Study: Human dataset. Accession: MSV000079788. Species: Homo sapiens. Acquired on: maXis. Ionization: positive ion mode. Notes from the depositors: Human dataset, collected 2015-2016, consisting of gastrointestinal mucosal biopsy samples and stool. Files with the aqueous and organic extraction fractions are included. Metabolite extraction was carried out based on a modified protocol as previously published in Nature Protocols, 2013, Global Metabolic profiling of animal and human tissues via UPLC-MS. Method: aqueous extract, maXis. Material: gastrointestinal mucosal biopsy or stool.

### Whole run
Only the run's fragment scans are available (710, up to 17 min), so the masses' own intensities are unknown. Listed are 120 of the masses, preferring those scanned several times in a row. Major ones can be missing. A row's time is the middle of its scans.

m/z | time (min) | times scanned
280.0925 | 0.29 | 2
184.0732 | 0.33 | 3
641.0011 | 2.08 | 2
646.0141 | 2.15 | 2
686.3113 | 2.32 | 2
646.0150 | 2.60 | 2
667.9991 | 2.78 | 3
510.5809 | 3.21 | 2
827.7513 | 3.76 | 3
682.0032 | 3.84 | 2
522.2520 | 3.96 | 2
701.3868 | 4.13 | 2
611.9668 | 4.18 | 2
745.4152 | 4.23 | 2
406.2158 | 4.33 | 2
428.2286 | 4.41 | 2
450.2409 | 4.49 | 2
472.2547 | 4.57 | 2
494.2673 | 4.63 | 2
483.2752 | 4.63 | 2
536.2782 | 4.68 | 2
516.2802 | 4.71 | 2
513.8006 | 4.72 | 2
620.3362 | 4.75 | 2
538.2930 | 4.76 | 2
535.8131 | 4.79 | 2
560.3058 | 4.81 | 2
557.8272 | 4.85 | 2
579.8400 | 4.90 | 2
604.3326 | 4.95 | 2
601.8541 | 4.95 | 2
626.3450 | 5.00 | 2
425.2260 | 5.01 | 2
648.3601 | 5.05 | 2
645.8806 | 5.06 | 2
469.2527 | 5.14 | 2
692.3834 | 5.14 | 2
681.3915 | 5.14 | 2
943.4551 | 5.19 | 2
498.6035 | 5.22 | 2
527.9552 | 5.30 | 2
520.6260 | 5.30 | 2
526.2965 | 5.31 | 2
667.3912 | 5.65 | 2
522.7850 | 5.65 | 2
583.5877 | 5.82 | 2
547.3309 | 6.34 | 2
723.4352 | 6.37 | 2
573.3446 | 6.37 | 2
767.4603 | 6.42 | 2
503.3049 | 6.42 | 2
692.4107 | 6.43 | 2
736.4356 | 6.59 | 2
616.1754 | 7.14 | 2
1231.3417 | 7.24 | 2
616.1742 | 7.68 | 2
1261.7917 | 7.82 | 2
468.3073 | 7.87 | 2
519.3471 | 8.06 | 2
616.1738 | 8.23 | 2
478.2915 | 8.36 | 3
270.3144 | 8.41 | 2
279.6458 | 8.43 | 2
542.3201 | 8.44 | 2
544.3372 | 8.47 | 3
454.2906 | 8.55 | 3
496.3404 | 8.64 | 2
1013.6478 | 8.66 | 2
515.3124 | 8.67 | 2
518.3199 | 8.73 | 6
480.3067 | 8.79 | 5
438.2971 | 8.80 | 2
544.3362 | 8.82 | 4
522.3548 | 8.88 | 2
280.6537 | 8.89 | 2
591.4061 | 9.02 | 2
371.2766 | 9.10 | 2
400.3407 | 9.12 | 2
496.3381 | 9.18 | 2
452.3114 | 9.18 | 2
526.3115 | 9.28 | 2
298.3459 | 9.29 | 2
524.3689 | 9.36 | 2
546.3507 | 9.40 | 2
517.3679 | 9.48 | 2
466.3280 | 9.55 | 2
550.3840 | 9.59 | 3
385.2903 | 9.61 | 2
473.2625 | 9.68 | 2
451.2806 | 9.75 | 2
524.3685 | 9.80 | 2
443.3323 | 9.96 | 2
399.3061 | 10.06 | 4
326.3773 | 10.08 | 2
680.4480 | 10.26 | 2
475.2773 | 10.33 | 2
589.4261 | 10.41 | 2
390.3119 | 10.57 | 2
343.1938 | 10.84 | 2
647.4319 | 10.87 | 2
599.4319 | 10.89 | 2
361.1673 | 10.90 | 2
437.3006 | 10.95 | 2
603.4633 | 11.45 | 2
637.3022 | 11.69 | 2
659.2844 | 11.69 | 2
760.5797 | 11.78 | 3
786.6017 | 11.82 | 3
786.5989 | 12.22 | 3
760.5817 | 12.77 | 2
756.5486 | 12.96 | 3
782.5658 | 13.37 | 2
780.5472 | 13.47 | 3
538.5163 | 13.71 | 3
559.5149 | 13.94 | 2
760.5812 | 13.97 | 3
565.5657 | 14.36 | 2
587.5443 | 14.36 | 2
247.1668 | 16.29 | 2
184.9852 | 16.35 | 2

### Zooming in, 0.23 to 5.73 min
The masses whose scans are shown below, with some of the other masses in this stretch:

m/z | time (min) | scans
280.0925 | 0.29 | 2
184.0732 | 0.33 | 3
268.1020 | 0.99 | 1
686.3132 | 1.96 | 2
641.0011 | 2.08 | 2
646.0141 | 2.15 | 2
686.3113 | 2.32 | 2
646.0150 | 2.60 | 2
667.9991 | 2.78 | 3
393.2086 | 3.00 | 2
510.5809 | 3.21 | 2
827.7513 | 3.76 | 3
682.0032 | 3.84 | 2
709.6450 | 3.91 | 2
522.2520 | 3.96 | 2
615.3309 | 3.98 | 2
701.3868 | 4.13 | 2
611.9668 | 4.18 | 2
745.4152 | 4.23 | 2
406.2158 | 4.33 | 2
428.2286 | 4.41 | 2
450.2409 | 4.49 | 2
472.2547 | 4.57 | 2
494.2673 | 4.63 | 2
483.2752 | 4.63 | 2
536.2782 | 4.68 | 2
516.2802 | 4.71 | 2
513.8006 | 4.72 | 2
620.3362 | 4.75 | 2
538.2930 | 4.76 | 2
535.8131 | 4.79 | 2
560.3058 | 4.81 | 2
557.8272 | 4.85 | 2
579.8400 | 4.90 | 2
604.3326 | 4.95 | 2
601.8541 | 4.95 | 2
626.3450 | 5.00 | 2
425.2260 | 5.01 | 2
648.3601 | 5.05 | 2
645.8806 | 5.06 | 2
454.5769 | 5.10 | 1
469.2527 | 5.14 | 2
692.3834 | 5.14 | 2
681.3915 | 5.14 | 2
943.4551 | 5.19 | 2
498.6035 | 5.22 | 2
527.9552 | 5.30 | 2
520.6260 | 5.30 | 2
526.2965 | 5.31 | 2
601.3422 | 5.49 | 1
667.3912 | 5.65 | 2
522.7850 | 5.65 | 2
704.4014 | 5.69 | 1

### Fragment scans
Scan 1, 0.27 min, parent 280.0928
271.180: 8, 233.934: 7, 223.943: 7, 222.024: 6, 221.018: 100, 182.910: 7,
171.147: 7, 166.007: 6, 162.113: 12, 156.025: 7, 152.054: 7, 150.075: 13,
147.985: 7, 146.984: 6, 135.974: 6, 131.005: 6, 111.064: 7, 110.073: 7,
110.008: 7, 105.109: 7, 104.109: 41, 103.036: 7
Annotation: Tentatively Glycero-3-phosphocholine, C[N+](C)(C)CCOP(=O)([O-])OCC(O)CO (C8H20NO6P, [M+Na]+). Estimated probability 0.56.
Peaks:
  146.984 C4H4O4P+
  221.018 C5H11NaO6P+ (loss of C3H9N)
Structure candidates for C8H20NO6P [M+Na]+, most likely first:
  0.56 Glycero-3-phosphocholine, C[N+](C)(C)CCOP(=O)([O-])OCC(O)CO
  0.44 something else

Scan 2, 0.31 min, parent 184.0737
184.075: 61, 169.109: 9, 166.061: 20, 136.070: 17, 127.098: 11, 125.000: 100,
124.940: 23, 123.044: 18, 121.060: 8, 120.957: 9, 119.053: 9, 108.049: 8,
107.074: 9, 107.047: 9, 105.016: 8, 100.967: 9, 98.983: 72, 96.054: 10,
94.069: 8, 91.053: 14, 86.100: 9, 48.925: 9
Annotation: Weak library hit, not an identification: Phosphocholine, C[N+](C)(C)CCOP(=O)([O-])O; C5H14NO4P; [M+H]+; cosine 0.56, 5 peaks. Tentative formulas, best first: C5H15NO4P+, score 0.35. Neutral losses: CH4S to 136.070, C3H9N to 125.000.

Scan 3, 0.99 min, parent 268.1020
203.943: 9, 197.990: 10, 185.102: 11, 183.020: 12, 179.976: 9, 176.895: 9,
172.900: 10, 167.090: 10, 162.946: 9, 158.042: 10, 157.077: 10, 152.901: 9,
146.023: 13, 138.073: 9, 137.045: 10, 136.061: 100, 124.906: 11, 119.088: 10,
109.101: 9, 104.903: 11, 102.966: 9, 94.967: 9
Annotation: [M+H]+ of C10H13N5O4; a weak lead is Adenosine, Nc1ncnc2c1ncn2C1OC(CO)C(O)C1O or something close to it. A better scan would help confirm this. Estimated probability 0.63.
Peaks:
  136.061 C5H6N5+
  137.045 C5H5N4O+
  185.102 C7H13N4O2+ (loss of C3HNO2)
Structure candidates for C10H13N5O4 [M+H]+, most likely first:
  0.19 Adenosine, Nc1ncnc2c1ncn2C1OC(CO)C(O)C1O
  0.03 2-(6-aminopurin-9-yl)-5-methoxyoxolane-3,4-diol, COC1OC(n2cnc3c(N)ncnc32)C(O)C1O
  0.78 something else

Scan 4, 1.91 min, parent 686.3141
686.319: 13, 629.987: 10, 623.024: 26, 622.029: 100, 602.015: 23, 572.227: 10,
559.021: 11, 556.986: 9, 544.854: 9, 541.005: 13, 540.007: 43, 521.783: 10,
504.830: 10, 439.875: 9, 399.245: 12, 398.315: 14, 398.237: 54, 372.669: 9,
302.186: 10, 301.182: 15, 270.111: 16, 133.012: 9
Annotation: Tentative composition C29H48N7O10S+. A better scan would help confirm this. Some main peaks are unassigned, so the spectrum may be mixed.

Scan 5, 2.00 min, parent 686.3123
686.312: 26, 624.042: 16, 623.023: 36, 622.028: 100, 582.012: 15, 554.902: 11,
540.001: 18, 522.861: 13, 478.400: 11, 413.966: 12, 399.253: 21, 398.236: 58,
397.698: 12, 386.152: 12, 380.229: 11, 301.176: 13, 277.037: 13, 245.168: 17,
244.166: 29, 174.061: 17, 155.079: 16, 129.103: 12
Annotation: Tentative composition C29H48N7O10S+. A better scan would help confirm this. Some main peaks are unassigned, so the spectrum may be mixed.

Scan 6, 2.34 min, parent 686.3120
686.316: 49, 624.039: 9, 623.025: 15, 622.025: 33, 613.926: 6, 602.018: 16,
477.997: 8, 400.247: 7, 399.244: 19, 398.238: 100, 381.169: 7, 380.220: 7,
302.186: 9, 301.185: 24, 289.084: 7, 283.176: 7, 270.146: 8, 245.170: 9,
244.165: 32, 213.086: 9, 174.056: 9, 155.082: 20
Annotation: Ion C29H48N7O10S+, likely [M+H]+ of C29H47N7O10S; structure open. A better scan would help confirm this. Estimated probability 0.84.
Peaks:
  155.082 C7H11N2O2+
  244.165 C11H22N3O3+
  301.185 C13H25N4O4+
  686.316 C29H48N7O10S+ precursor
Structure candidates for C29H47N7O10S [M+H]+, most likely first:
  0.17 CSCCC(NC(C)=O)C(=O)NC(CC(=O)O)C(=O)N1CCCC1C(=O)NCC(=O)N1CCCC1C(=O)NC(CCCCN)C(=O)O (in silico)
  0.83 something else

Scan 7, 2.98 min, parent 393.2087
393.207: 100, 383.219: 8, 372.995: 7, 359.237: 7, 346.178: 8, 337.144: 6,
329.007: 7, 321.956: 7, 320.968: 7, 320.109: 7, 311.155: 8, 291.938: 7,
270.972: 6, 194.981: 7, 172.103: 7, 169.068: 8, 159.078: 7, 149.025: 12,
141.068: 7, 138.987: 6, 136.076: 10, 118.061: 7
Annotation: Tentative composition C16H34NaO9+. This ion alone may not settle the call.

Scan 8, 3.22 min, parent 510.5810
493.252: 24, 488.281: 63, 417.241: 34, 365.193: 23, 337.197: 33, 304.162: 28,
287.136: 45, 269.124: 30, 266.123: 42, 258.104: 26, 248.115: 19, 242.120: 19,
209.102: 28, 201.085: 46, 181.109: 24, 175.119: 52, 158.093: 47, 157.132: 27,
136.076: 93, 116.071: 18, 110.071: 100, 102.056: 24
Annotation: By mass alone: 116.071 C5H10NO2+, 102.056 C4H8NO2+.

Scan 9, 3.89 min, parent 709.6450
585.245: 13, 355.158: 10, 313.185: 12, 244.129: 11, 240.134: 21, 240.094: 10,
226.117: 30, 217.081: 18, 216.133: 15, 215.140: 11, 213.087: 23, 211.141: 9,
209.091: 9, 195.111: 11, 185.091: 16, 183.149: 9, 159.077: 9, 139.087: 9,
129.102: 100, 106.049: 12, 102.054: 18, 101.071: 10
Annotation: By mass alone: 139.087 C7H11N2O+, 106.049 C3H8NO3+, 102.054 C4H8NO2+, 101.071 C4H9N2O+.

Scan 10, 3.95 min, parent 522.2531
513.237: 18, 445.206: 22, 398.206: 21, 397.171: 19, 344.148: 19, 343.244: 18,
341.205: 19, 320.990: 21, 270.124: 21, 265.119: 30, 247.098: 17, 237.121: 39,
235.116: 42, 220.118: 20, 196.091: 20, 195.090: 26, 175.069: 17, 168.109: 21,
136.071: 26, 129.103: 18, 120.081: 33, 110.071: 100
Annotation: By mass alone: 129.103 C6H13N2O+, 120.081 C8H10N+.

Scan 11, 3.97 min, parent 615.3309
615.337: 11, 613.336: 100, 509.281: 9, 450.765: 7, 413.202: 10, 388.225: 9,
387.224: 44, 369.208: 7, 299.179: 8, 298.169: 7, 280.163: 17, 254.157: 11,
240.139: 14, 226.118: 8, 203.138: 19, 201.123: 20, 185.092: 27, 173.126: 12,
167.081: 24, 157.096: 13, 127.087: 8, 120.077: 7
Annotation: Ion C27H47N6O10+, likely [M+H]+ of C27H46N6O10; structure open. Estimated probability 0.93. Class: Polypeptides.
Peaks:
  120.077 C3H10N3O2+
  127.087 C6H11N2O+
  157.096 C7H13N2O2+
  167.081 C8H11N2O2+
  185.092 C8H13N2O3+
  201.123 C9H17N2O3+
  203.138 C9H19N2O3+
  226.118 C10H16N3O3+
  240.139 C16H18NO+
  298.169 C9H24N5O6+
  413.202 C18H29N4O7+

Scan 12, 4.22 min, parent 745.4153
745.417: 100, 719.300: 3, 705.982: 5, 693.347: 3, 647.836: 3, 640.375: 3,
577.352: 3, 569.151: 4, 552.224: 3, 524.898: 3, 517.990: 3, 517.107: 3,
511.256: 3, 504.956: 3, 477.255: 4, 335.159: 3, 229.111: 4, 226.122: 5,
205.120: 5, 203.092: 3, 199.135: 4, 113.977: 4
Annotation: Tentative composition C32H66NaO17+. This ion alone may not settle the call.

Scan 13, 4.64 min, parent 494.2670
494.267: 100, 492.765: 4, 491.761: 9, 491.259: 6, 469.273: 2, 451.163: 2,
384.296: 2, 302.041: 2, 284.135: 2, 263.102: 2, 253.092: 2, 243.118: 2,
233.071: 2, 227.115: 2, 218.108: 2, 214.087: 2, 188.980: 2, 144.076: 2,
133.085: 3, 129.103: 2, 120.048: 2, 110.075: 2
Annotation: By mass alone: 129.103 C6H13N2O+.

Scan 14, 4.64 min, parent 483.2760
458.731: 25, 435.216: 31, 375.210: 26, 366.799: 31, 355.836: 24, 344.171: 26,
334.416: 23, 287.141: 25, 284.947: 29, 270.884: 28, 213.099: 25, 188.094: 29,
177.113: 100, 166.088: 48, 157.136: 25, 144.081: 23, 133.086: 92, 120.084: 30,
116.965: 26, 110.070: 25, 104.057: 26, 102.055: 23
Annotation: By mass alone: 144.081 C10H10N+, 102.055 C4H8NO2+.

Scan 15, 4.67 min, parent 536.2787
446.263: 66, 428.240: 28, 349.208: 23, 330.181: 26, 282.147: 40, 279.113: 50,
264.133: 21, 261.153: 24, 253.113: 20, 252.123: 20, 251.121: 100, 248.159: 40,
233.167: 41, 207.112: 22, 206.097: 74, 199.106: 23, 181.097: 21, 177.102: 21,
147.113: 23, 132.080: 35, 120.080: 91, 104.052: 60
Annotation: Unknown.

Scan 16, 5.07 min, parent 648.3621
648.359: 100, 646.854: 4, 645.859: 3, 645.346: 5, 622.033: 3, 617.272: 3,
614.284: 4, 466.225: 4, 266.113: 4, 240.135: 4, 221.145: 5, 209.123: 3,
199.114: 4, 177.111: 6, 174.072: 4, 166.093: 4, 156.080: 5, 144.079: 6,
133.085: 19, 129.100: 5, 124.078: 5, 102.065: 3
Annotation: By mass alone: 102.065 C3H8N3O+.

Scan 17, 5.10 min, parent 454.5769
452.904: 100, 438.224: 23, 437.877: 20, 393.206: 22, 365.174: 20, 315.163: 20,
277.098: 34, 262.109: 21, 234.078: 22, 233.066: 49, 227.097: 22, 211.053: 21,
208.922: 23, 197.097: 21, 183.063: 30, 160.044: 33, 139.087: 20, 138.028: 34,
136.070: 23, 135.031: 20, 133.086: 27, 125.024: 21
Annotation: By mass alone: 139.087 C7H11N2O+, 138.028 C5H4N3O2+.

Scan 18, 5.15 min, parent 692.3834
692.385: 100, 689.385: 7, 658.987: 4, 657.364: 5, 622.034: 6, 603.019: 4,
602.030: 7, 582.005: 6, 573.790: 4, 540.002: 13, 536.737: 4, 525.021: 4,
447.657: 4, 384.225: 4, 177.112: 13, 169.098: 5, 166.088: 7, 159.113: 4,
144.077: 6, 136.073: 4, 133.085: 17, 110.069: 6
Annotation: Tentative composition C33H58NO14+.

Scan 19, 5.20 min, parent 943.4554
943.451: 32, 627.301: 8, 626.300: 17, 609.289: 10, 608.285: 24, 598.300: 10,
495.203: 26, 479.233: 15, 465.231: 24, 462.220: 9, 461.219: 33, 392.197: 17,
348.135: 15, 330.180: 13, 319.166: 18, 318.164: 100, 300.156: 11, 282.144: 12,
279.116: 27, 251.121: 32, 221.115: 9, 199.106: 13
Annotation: Tentative composition C45H67N8O12S+. Estimated probability 0.62.
Peaks:
  221.115 C9H13N6O+
  943.451 C45H67N8O12S+ precursor

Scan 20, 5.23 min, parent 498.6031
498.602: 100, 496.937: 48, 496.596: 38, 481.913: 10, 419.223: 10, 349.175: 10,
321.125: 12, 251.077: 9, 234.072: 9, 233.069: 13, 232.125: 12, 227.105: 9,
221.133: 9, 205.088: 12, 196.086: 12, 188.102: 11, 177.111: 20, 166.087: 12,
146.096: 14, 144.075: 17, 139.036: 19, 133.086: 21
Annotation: By mass alone: 146.096 C10H12N+, 144.075 C5H10N3O2+.

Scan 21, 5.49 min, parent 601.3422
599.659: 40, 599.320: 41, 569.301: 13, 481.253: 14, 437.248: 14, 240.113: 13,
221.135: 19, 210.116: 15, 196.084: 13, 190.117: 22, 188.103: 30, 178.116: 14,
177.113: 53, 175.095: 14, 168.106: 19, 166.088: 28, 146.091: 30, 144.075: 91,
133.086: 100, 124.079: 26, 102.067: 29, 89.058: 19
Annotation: By mass alone: 146.091 C5H12N3O2+, 144.075 C5H10N3O2+.

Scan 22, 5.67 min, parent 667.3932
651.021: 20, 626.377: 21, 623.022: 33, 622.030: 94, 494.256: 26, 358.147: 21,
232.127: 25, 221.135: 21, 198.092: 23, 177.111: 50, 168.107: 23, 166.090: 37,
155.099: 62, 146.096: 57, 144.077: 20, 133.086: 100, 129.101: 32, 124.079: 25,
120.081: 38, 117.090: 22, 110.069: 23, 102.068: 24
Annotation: By mass alone: 146.096 C10H12N+, 120.081 C8H10N+.

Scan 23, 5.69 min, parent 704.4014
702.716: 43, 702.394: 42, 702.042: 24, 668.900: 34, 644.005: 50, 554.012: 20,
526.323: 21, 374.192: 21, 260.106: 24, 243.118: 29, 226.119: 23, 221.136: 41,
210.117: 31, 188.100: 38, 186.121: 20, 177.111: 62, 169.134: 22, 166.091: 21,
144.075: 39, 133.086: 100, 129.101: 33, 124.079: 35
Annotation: By mass alone: 169.134 C9H17N2O+, 144.075 C5H10N3O2+.

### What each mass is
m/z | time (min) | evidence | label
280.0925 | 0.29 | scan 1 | tentatively Glycero-3-phosphocholine, C8H20NO6P [M+Na]+
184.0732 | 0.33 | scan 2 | no label
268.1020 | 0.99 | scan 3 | tentatively Adenosine or an isomer, C10H13N5O4 [M+H]+
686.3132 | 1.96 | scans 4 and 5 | tentatively C29H48N7O10S+ (the spectrum may be mixed)
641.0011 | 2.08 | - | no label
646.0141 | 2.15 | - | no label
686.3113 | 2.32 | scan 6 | probably C29H47N7O10S [M+H]+
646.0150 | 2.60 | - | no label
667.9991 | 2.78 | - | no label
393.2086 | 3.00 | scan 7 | tentatively C16H34NaO9+
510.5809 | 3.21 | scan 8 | no label
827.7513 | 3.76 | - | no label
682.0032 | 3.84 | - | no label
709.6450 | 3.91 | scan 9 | no label
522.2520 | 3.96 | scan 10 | no label
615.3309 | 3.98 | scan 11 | probably C27H46N6O10 [M+H]+
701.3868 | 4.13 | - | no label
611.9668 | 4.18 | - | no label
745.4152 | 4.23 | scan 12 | tentatively C32H66NaO17+
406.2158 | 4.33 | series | likely an ethoxylated polymer, one of a series with steps of C2H4O
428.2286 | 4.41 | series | likely an ethoxylated polymer, one of a series with steps of C2H4O
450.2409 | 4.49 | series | likely an ethoxylated polymer, one of a series with steps of C2H4O
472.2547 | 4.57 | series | likely an ethoxylated polymer, one of a series with steps of C2H4O
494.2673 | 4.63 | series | likely an ethoxylated polymer, one of a series with steps of C2H4O
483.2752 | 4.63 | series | likely an ethoxylated polymer, one of a series with steps of C2H4O
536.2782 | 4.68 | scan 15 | no label
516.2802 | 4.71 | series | likely an ethoxylated polymer, one of a series with steps of C2H4O
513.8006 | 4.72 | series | likely an ethoxylated polymer, one of a series with steps of C2H4O
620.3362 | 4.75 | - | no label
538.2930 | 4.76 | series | likely an ethoxylated polymer, one of a series with steps of C2H4O
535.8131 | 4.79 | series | likely an ethoxylated polymer, one of a series with steps of C2H4O
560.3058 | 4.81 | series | likely an ethoxylated polymer, one of a series with steps of C2H4O
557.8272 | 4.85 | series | likely an ethoxylated polymer, one of a series with steps of C2H4O
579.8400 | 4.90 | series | likely an ethoxylated polymer, one of a series with steps of C2H4O
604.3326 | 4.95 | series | likely an ethoxylated polymer, one of a series with steps of C2H4O
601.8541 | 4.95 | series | likely an ethoxylated polymer, one of a series with steps of C2H4O
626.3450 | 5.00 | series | likely an ethoxylated polymer, one of a series with steps of C2H4O
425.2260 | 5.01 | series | likely an ethoxylated polymer, one of a series with steps of C2H4O
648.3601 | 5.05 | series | likely an ethoxylated polymer, one of a series with steps of C2H4O
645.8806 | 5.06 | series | likely an ethoxylated polymer, one of a series with steps of C2H4O
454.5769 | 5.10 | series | likely an ethoxylated polymer, one of a series with steps of C2H4O
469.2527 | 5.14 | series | likely an ethoxylated polymer, one of a series with steps of C2H4O
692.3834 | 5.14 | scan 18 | tentatively C33H58NO14+, in a PEG-type series, so probably a contaminant
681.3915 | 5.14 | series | likely an ethoxylated polymer, one of a series with steps of C2H4O
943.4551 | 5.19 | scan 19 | tentatively C45H67N8O12S+
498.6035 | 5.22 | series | likely an ethoxylated polymer, one of a series with steps of C2H4O
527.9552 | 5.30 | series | likely an ethoxylated polymer, one of a series with steps of C2H4O
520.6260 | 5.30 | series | likely an ethoxylated polymer, one of a series with steps of C2H4O
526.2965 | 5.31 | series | likely an ethoxylated polymer, one of a series with steps of C2H4O
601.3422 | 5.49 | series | likely an ethoxylated polymer, one of a series with steps of C2H4O
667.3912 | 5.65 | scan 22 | no label
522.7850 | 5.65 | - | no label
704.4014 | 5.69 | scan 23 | no label